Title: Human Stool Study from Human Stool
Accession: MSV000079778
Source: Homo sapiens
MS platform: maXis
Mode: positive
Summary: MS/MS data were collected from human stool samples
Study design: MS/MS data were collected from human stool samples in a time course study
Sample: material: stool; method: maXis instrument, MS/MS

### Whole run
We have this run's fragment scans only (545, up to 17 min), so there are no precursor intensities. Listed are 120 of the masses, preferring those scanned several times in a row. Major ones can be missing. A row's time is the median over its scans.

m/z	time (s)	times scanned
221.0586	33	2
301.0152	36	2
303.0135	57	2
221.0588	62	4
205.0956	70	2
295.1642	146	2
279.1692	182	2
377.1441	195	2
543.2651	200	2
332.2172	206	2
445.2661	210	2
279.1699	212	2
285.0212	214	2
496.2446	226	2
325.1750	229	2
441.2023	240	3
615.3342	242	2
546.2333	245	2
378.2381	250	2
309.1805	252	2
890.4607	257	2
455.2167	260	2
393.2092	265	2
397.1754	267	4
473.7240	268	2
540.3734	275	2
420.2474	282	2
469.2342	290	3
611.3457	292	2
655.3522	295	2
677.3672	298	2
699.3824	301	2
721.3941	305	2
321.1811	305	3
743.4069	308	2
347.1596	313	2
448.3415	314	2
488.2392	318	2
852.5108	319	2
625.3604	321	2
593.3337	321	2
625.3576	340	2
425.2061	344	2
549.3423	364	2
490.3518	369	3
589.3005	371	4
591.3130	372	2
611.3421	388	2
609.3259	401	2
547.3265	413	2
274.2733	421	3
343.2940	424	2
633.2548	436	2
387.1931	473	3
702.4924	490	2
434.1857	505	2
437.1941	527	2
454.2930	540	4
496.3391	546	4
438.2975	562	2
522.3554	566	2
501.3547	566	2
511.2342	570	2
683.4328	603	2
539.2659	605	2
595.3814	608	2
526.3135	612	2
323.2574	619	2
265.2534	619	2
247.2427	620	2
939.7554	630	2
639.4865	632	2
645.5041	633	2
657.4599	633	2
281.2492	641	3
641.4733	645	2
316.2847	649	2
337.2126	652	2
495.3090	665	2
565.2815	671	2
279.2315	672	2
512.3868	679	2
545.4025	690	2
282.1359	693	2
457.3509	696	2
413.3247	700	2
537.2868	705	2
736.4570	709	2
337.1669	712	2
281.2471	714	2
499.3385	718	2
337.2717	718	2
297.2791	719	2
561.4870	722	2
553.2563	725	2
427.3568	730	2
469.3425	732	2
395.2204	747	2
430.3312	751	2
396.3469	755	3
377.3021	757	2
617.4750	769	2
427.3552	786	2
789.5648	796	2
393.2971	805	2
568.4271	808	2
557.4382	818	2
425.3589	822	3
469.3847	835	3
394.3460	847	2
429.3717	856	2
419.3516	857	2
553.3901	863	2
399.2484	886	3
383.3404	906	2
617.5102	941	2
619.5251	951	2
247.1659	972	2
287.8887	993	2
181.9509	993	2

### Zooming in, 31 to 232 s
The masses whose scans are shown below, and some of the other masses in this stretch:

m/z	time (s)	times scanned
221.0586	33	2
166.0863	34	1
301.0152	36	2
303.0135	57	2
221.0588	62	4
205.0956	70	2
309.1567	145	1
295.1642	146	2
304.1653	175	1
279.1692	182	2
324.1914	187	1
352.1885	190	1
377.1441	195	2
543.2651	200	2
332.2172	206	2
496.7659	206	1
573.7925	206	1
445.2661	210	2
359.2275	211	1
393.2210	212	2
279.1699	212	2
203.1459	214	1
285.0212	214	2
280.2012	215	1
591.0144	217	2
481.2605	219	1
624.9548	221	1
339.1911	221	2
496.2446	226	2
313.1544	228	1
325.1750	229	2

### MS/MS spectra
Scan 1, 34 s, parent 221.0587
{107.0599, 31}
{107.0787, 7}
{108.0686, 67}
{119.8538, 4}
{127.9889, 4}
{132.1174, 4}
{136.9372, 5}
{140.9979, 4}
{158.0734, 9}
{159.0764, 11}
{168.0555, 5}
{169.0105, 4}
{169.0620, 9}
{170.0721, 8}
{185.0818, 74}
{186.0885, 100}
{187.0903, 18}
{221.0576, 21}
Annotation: Ion C10H10ClN4+, likely [M+H]+ of C10H9ClN4; structure open.
Fragment ions: 221.0576: C10H10ClN4+ (precursor); 185.0818: C10H9N4+ (loss of HCl); 170.0721: C10H8N3+ (loss of H2ClN); 107.0599: C6H7N2+
Ranked candidates for C10H9ClN4 [M+H]+: 4-N-(6-chloropyridazin-3-yl)benzene-1,4-diamine, Nc1ccc(Nc2ccc(Cl)nn2)cc1, p=22%; not listed, p=78%

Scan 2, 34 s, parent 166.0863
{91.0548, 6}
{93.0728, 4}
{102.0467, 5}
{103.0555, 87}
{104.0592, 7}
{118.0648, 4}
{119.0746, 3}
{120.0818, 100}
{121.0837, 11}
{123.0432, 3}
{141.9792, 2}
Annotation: Tentatively Phenylalanine, NC(Cc1ccccc1)C(=O)O or a related isomer (C9H11NO2, [M+H]+).
Fragment ions: 120.0818: C8H10N+ (loss of CH2O2); 103.0555: C8H7+ (loss of CH5NO2); 91.0548: C7H7+ (loss of C2H5NO2)
Ranked candidates for C9H11NO2 [M+H]+: Phenylalanine, NC(Cc1ccccc1)C(=O)O, p=35%; not listed, p=65%

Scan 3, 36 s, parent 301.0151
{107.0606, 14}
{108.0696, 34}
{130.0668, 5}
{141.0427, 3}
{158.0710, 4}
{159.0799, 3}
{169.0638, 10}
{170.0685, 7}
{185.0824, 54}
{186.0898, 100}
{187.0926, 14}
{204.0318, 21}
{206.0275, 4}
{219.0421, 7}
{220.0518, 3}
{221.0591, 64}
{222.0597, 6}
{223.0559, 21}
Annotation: Precursor loses SO3 to 221.0591. Formula candidates: C10H10ClN4O3S+ 0.13.

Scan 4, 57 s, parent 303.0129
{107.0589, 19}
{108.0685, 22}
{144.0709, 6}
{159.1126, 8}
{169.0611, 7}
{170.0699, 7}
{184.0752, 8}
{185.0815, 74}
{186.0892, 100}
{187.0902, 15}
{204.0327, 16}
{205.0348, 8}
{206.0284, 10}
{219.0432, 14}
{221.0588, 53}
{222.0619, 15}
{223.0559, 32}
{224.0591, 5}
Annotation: Precursor loses SO3 to 223.0559. Formula candidates: C10H12ClN4OS2+ 0.09.

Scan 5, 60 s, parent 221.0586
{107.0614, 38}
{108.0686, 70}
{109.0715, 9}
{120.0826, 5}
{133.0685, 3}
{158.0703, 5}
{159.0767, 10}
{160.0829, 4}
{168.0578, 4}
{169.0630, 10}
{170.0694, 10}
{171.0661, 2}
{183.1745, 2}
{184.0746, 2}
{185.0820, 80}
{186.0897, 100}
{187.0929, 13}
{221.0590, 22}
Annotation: Ion C10H10ClN4+, likely [M+H]+ of C10H9ClN4; structure open. This scan alone may not settle the call.
Fragment ions: 221.0590: C10H10ClN4+ (precursor); 185.0820: C10H9N4+ (loss of HCl); 170.0694: C10H8N3+ (loss of H2ClN); 158.0703: C9H8N3+ (loss of CH2ClN); 120.0826: C8H10N+; 107.0614: C6H7N2+
Ranked candidates for C10H9ClN4 [M+H]+: 4-N-(6-chloropyridazin-3-yl)benzene-1,4-diamine, Nc1ccc(Nc2ccc(Cl)nn2)cc1, p=26%; 4-N-(5-chloropyrimidin-2-yl)benzene-1,4-diamine, Nc1ccc(Nc2ncc(Cl)cn2)cc1, p=4%; Nc1ccc(Nc2nccc(Cl)n2)cc1 (in silico), p=3%; not listed, p=67%

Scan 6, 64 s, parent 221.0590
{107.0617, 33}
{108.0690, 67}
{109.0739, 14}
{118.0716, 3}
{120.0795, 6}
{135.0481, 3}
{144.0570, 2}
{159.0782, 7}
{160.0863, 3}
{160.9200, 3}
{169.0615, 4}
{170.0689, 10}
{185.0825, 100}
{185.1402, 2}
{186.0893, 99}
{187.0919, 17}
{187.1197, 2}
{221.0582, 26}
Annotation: Ion C10H10ClN4+, likely [M+H]+ of C10H9ClN4; structure open. This scan alone may not settle the call.
Fragment ions: 221.0582: C10H10ClN4+ (precursor); 185.0825: C10H9N4+ (loss of HCl); 120.0795: C8H10N+; 107.0617: C6H7N2+
Ranked candidates for C10H9ClN4 [M+H]+: 4-N-(6-chloropyridazin-3-yl)benzene-1,4-diamine, Nc1ccc(Nc2ccc(Cl)nn2)cc1, p=26%; 4-N-(5-chloropyrimidin-2-yl)benzene-1,4-diamine, Nc1ccc(Nc2ncc(Cl)cn2)cc1, p=4%; Nc1ccc(Nc2nccc(Cl)n2)cc1 (in silico), p=3%; not listed, p=67%

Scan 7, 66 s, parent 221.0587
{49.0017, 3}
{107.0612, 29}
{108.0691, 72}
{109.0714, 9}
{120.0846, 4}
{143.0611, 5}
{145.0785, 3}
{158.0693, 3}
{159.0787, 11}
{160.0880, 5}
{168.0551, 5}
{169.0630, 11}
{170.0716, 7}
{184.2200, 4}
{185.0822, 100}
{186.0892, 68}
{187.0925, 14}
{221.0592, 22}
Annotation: Ion C10H10ClN4+, likely [M+H]+ of C10H9ClN4; structure open. This scan alone may not settle the call.
Fragment ions: 221.0592: C10H10ClN4+ (precursor); 185.0822: C10H9N4+ (loss of HCl); 170.0716: C10H8N3+ (loss of H2ClN); 160.0880: C9H10N3+ (loss of CClN); 143.0611: C9H7N2+ (loss of CH3ClN2); 107.0612: C6H7N2+
Ranked candidates for C10H9ClN4 [M+H]+: 4-N-(6-chloropyridazin-3-yl)benzene-1,4-diamine, Nc1ccc(Nc2ccc(Cl)nn2)cc1, p=26%; 4-N-(5-chloropyrimidin-2-yl)benzene-1,4-diamine, Nc1ccc(Nc2ncc(Cl)cn2)cc1, p=4%; Nc1ccc(Nc2nccc(Cl)n2)cc1 (in silico), p=3%; not listed, p=67%

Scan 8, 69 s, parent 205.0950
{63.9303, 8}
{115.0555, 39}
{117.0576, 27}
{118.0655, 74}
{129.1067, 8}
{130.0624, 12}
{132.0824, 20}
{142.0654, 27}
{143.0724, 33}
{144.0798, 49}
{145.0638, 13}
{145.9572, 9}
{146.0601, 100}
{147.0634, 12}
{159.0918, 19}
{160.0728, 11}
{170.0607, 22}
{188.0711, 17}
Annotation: Tentatively Tryptophan, NC(Cc1c[nH]c2ccccc12)C(=O)O (C11H12N2O2, [M+H]+).
Fragment ions: 188.0711: C11H10NO2+ (loss of NH3); 170.0607: C11H8NO+ (loss of H2O + NH3); 159.0918: C10H11N2+ (loss of CH2O2); 146.0601: C9H8NO+ (loss of C2H5NO); 145.0638: C10H9O+ (loss of CH4N2O); 144.0798: C10H10N+ (loss of CH3NO2); 142.0654: C10H8N+ (loss of CH5NO2); 132.0824: C9H10N+ (loss of C2H3NO2); 118.0655: C8H8N+ (loss of C3H5NO2); 115.0555: C9H7+ (loss of C2H6N2O2)
Ranked candidates for C11H12N2O2 [M+H]+: Tryptophan, NC(Cc1c[nH]c2ccccc12)C(=O)O, p=69%; not listed, p=31%

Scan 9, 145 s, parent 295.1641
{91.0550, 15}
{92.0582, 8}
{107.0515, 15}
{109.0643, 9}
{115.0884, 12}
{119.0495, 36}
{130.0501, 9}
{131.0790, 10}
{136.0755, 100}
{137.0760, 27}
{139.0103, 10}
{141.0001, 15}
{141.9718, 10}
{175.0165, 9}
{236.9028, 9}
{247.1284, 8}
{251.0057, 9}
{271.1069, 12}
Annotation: Ion C15H23N2O4+, likely [M+H]+ of C15H22N2O4; structure open. Likely class: Carboxylic acids and derivatives.
Fragment ions: 136.0755: C8H10NO+; 130.0501: C5H8NO3+; 119.0495: C8H7O+; 115.0884: C5H11N2O+; 109.0643: C7H9O+; 91.0550: C7H7+

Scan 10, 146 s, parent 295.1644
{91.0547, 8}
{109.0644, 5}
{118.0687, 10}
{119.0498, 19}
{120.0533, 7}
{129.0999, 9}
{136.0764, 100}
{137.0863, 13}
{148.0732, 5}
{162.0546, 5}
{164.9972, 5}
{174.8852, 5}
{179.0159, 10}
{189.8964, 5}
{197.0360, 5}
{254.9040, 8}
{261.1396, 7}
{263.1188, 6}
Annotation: Ion C15H23N2O4+, likely [M+H]+ of C15H22N2O4; structure open. Likely class: Carboxylic acids and derivatives.
Fragment ions: 162.0546: C9H8NO2+; 136.0764: C8H10NO+; 119.0498: C8H7O+; 109.0644: C7H9O+; 91.0547: C7H7+

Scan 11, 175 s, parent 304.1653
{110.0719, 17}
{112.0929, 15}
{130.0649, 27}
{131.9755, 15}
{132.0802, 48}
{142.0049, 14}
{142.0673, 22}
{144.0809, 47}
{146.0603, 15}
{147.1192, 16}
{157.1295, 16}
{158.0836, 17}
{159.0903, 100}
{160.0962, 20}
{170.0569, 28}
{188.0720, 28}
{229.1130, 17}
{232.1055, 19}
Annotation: Best ion formula, uncertain: C16H22N3O3+.
Fragment ions: 232.1055: C12H14N3O2+ (loss of C4H8O); 188.0720: C11H10NO2+; 170.0569: C6H8N3O3+; 159.0903: C10H11N2+; 146.0603: C9H8NO+; 144.0809: C10H10N+; 132.0802: C9H10N+; 130.0649: C9H8N+; 110.0719: C5H8N3+
Ranked candidates: tryptophylvaline, CC(C)C(NC(=O)C(N)Cc1c[nH]c2ccccc12)C(=O)O as [M+H]+, p=22%; Val-trp, CC(C)C(N)C(=O)NC(Cc1c[nH]c2ccccc12)C(=O)O as [M+H]+, p=5%; 2-(2-aminopentanoylamino)-3-(1H-indol-3-yl)propanoic acid, CCCC(N)C(=O)NC(Cc1c[nH]c2ccccc12)C(=O)O as [M+H]+, p=4%; CC(=O)C=C(C)NC(Cc1c[nH]c2ccccc12)C(=O)O as [M+NH4]+, p=4%; not listed, p=65%

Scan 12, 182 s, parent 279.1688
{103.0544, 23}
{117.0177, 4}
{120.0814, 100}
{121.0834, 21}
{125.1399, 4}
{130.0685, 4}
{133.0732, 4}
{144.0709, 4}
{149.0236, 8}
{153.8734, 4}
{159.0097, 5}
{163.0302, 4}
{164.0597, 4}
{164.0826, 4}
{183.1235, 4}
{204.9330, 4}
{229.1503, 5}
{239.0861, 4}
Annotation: Ion C15H23N2O3+, likely [M+H]+ of C15H22N2O3; structure open.
Fragment ions: 149.0236: C8H5O3+; 120.0814: C8H10N+; 103.0544: C8H7+
Ranked candidates for C15H22N2O3 [M+H]+: H-Phe-Leu-OH, CC(C)CC(NC(=O)C(N)Cc1ccccc1)C(=O)O, p=14%; Phenylalanylisoleucine, CCC(C)C(NC(=O)C(N)Cc1ccccc1)C(=O)O, p=8%; not listed, p=78%

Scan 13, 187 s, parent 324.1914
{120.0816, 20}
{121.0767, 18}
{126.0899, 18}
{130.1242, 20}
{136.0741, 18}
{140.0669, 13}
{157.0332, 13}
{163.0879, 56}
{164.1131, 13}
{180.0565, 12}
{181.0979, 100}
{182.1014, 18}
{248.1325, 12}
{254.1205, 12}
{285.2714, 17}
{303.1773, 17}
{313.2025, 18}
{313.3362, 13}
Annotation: Formula candidates: C16H26N3O4+ 0.18.

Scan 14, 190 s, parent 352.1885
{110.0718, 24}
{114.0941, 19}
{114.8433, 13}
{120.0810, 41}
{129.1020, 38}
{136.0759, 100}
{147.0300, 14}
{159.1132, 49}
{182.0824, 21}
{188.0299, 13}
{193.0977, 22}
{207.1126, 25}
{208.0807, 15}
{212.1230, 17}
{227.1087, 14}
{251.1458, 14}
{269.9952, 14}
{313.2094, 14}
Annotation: Ion C17H26N3O5+, likely [M+H]+ of C17H25N3O5; structure open. This scan alone may not settle the call.
Fragment ions: 227.1087: C15H15O2+; 212.1230: C6H18N3O5+; 207.1126: C11H15N2O2+; 193.0977: C10H13N2O2+; 188.0299: C5H6N3O5+; 182.0824: C9H12NO3+; 159.1132: C7H15N2O2+; 147.0300: C5H7O5+; 136.0759: C8H10NO+; 129.1020: C6H13N2O+; 120.0810: C8H10N+; 110.0718: C5H8N3+

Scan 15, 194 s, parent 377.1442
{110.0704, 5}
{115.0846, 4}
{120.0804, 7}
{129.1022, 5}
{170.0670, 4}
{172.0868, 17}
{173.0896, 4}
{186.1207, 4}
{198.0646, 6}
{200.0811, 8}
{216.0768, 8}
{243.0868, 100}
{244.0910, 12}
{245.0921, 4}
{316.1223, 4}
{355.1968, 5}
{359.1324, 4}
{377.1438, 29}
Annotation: [M+H]+ of C17H20N4O6, probably Riboflavin, Cc1cc2nc3c(=O)[nH]c(=O)nc-3n(CC(O)C(O)C(O)CO)c2cc1C. Likely class: Pteridines and derivatives.
Fragment ions: 377.1438: C17H21N4O6+ (precursor); 216.0768: C11H10N3O2+; 200.0811: C11H10N3O+; 198.0646: C11H8N3O+; 172.0868: C10H10N3+; 170.0670: C4H12NO6+; 129.1022: C6H13N2O+; 120.0804: C8H10N+; 110.0704: C5H8N3+
Ranked candidates for C17H20N4O6 [M+H]+: Riboflavin, Cc1cc2nc3c(=O)[nH]c(=O)nc-3n(CC(O)C(O)C(O)CO)c2cc1C, p=89%; not listed, p=11%

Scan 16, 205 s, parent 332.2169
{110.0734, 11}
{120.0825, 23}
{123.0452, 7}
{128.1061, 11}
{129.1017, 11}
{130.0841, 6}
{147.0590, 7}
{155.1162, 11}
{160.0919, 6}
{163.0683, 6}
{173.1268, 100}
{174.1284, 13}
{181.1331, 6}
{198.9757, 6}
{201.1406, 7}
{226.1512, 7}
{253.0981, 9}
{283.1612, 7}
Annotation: Ion C15H30N3O5+, likely [M+H]+ of C15H29N3O5; structure open. This scan alone may not settle the call.
Fragment ions: 201.1406: C13H17N2+; 181.1331: C10H17N2O+; 173.1268: C8H17N2O2+; 155.1162: C8H15N2O+; 129.1017: C6H13N2O+; 128.1061: C7H14NO+; 123.0452: C7H7O2+; 120.0825: C8H10N+

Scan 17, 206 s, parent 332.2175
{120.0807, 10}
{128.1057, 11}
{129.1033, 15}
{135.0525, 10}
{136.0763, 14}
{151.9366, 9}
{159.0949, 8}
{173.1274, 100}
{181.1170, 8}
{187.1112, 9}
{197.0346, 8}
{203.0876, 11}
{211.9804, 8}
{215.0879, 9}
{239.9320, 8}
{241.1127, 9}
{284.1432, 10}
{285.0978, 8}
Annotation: Ion C15H30N3O5+, likely [M+H]+ of C15H29N3O5; structure open. This scan alone may not settle the call.
Fragment ions: 187.1112: C13H15O+; 181.1170: C6H17N2O4+; 173.1274: C8H17N2O2+; 136.0763: C8H10NO+; 129.1033: C6H13N2O+; 128.1057: C7H14NO+; 120.0807: C8H10N+

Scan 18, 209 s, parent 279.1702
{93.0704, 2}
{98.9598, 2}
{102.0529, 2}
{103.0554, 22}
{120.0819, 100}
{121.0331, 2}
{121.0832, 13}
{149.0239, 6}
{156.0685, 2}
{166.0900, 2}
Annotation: Tentatively 2-[[(2S)-2-amino-3-phenylpropanoyl]amino]hexanoic acid, CCCCC(NC(=O)C(N)Cc1ccccc1)C(=O)O or a related isomer (C15H22N2O3, [M+H]+).
Fragment ions: 149.0239: C8H5O3+; 120.0819: C8H10N+; 103.0554: C8H7+

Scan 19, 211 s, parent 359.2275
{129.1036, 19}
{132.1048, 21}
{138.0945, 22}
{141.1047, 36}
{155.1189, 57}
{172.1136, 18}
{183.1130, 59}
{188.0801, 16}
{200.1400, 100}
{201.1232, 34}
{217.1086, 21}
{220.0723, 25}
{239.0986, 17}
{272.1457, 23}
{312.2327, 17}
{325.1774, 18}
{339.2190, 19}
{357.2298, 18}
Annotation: Tentatively Asn-Ile-Leu, CCC(C)C(NC(=O)C(N)CC(N)=O)C(=O)NC(CC(C)C)C(=O)O or a related isomer (C16H30N4O5, [M+H]+). This scan alone may not settle the call.
Fragment ions: 217.1086: C10H17O5+; 201.1232: C9H17N2O3+; 200.1400: C9H18N3O2+; 188.0801: C10H10N3O+; 183.1130: C9H15N2O2+; 172.1136: C12H14N+; 155.1189: C8H15N2O+; 129.1036: C6H13N2O+

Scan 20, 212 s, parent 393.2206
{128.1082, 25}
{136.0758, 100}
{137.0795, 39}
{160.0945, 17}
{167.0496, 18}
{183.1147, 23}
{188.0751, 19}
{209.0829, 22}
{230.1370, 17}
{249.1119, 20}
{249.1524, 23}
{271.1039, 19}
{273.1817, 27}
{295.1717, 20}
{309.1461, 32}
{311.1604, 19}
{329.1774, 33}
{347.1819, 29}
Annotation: Precursor loses C2H6O to 347.1819.

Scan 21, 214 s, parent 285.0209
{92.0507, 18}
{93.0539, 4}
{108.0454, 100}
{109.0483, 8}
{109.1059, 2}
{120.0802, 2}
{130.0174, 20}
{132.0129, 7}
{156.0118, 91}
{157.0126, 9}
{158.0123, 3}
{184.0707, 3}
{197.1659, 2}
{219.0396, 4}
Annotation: [M+H]+ of C10H9ClN4O2S, probably Sulfachloropyridazine, Nc1ccc(S(=O)(=O)Nc2ccc(Cl)nn2)cc1. Likely class: Benzene and substituted derivatives.
Fragment ions: 156.0118: C6H6NO2S+; 132.0129: C4H6NO2S+; 130.0174: C4H5ClN3+; 108.0454: C6H6NO+; 92.0507: C6H6N+
Ranked candidates for C10H9ClN4O2S [M+H]+: Sulfachloropyridazine, Nc1ccc(S(=O)(=O)Nc2ccc(Cl)nn2)cc1, p=88%; Sulfaclozine, Nc1ccc(S(=O)(=O)Nc2cncc(Cl)n2)cc1, p=4%; not listed, p=8%

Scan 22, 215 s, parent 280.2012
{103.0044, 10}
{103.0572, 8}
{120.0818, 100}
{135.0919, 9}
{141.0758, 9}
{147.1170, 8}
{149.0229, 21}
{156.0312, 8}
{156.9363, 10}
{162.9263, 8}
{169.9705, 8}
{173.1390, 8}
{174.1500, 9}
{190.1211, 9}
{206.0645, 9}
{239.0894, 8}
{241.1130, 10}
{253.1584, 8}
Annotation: Formula candidates: C15H26N3O2+ 0.10.

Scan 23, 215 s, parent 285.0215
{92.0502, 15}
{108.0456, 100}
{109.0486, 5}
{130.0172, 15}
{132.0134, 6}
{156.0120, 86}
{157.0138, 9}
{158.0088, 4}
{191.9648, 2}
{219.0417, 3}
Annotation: [M+H]+ of C10H9ClN4O2S, probably Sulfachloropyridazine, Nc1ccc(S(=O)(=O)Nc2ccc(Cl)nn2)cc1.
Fragment ions: 156.0120: C6H6NO2S+; 130.0172: C4H5ClN3+; 108.0456: C6H6NO+; 92.0502: C6H6N+
Ranked candidates for C10H9ClN4O2S [M+H]+: Sulfachloropyridazine, Nc1ccc(S(=O)(=O)Nc2ccc(Cl)nn2)cc1, p=83%; Sulfaclozine, Nc1ccc(S(=O)(=O)Nc2cncc(Cl)n2)cc1, p=6%; not listed, p=11%

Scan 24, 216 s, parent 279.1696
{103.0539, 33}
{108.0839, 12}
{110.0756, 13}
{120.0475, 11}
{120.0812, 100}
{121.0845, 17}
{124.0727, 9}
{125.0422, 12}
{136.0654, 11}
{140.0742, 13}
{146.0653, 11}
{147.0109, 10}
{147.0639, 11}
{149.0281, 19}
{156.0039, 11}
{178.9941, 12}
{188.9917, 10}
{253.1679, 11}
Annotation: Ion C15H23N2O3+, likely [M+H]+ of C15H22N2O3; structure open.

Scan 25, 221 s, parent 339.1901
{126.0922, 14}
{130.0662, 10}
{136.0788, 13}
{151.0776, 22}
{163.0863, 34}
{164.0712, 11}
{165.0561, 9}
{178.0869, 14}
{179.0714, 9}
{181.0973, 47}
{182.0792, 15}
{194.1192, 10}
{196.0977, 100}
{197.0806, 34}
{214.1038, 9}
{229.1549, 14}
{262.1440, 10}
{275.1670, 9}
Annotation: Formula candidates: C17H27N2O5+ 0.18.

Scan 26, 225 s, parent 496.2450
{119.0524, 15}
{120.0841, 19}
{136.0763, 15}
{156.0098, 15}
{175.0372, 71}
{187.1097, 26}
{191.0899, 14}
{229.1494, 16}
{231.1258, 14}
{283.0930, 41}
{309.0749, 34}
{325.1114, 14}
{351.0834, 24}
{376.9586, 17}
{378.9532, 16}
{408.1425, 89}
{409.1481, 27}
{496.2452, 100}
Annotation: Ion C27H34N3O6+, likely [M+H]+ of C27H33N3O6; structure open. This scan alone may not settle the call.
Fragment ions: 496.2452: C27H34N3O6+ (precursor); 408.1425: C23H22NO6+ (loss of C4H12N2); 351.0834: C20H15O6+; 309.0749: C18H13O5+; 283.0930: C12H15N2O6+; 136.0763: C8H10NO+
Ranked candidates for C27H33N3O6 [M+H]+: COc1ccc2cc1Oc1cc(cc(OC)c1O)C=CC(=O)NCCCCNCCCNC(=O)C=C2, p=6%; COc1cc2ccc1Oc1cc(cc(OC)c1O)C=CC(=O)NCCCCNCCCNC(=O)C=C2 (in silico), p=4%; COc1c2ccc(c1OC)Oc1cc(ccc1O)C=CC(=O)NCCCNCCCCNC(=O)C=C2, p=3%; not listed, p=87%

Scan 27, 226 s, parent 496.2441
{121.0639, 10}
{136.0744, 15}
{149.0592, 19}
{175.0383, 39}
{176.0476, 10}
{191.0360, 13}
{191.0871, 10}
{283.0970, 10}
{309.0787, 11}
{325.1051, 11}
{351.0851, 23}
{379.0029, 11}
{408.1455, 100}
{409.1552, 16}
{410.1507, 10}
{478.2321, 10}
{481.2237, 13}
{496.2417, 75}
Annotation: Ion C27H34N3O6+, likely [M+H]+ of C27H33N3O6; structure open. This scan alone may not settle the call.
Fragment ions: 496.2417: C27H34N3O6+ (precursor); 478.2321: C27H32N3O5+ (loss of H2O); 408.1455: C23H22NO6+ (loss of C4H12N2); 351.0851: C20H15O6+; 325.1051: C19H17O5+; 309.0787: C18H13O5+; 283.0970: C17H15O4+; 191.0871: C15H11+; 175.0383: C10H7O3+; 149.0592: C9H9O2+; 136.0744: C8H10NO+; 121.0639: C8H9O+
Ranked candidates for C27H33N3O6 [M+H]+: COc1ccc2cc1Oc1cc(cc(OC)c1O)C=CC(=O)NCCCCNCCCNC(=O)C=C2, p=6%; COc1cc2ccc1Oc1cc(cc(OC)c1O)C=CC(=O)NCCCCNCCCNC(=O)C=C2 (in silico), p=4%; COc1c2ccc(c1OC)Oc1cc(ccc1O)C=CC(=O)NCCCNCCCCNC(=O)C=C2, p=3%; not listed, p=87%

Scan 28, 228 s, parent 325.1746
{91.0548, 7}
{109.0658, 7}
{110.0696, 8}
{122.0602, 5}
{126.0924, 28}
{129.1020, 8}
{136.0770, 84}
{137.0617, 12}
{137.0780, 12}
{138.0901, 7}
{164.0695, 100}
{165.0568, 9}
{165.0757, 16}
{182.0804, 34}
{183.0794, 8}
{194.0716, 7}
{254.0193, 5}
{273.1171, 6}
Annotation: Best ion formula, uncertain: C16H25N2O5+. This spectrum alone may not be enough to confirm it.
Fragment ions: 183.0794: C13H11O+; 182.0804: C9H12NO3+; 164.0695: C9H10NO2+; 138.0901: C8H12NO+; 136.0770: C8H10NO+; 129.1020: C6H13N2O+; 126.0924: C7H12NO+; 122.0602: C7H8NO+; 109.0658: C7H9O+; 91.0548: C7H7+

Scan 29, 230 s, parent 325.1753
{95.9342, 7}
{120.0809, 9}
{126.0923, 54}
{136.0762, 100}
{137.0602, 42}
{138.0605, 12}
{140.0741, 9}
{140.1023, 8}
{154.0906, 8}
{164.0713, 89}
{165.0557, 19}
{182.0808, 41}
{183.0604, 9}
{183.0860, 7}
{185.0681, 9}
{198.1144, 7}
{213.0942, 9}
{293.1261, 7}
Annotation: Best ion formula, uncertain: C16H25N2O5+. This spectrum alone may not be enough to confirm it.
Fragment ions: 198.1144: C10H16NO3+; 182.0808: C9H12NO3+; 165.0557: C9H9O3+; 164.0713: C9H10NO2+; 137.0602: C8H9O2+; 136.0762: C8H10NO+; 126.0923: C7H12NO+; 120.0809: C8H10N+

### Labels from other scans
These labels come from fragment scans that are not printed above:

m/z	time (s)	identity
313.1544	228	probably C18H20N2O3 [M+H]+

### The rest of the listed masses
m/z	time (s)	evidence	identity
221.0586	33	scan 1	probably C10H9ClN4 [M+H]+
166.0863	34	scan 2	tentatively Phenylalanine or an isomer, C9H11NO2 [M+H]+
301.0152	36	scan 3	not assigned
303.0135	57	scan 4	not assigned
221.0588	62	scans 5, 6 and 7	probably C10H9ClN4 [M+H]+
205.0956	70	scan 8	tentatively Tryptophan, C11H12N2O2 [M+H]+
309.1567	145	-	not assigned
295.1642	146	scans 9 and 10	probably C15H22N2O4 [M+H]+
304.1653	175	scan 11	tentatively C16H22N3O3+
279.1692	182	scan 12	probably C15H22N2O3 [M+H]+
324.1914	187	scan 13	not assigned
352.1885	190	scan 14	probably C17H25N3O5 [M+H]+
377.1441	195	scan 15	likely Riboflavin, C17H20N4O6 [M+H]+
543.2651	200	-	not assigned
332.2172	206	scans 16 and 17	probably C15H29N3O5 [M+H]+
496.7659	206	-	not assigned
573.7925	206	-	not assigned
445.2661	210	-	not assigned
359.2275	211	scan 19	tentatively Asn-Ile-Leu or an isomer, C16H30N4O5 [M+H]+
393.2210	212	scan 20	not assigned
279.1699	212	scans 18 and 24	tentatively 2-[[(2S)-2-amino-3-phenylpropanoyl]amino]hexanoic acid or an isomer, C15H22N2O3 [M+H]+
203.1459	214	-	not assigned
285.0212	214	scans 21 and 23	likely Sulfachloropyridazine, C10H9ClN4O2S [M+H]+, often an added standard
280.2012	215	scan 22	not assigned
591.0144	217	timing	probably [2M+Na]+ of the molecule that gives 285.0212 (likely Sulfachloropyridazine), often an added standard
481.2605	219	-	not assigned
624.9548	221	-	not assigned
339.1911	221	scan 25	not assigned
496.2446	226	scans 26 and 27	probably C27H33N3O6 [M+H]+
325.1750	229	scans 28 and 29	tentatively C16H25N2O5+

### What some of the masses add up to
- At 214 s, 2 masses probably come from one molecule, likely Sulfachloropyridazine (C10H9ClN4O2S), often an added standard: 285.0212 [M+H]+ and 591.0144 [2M+Na]+.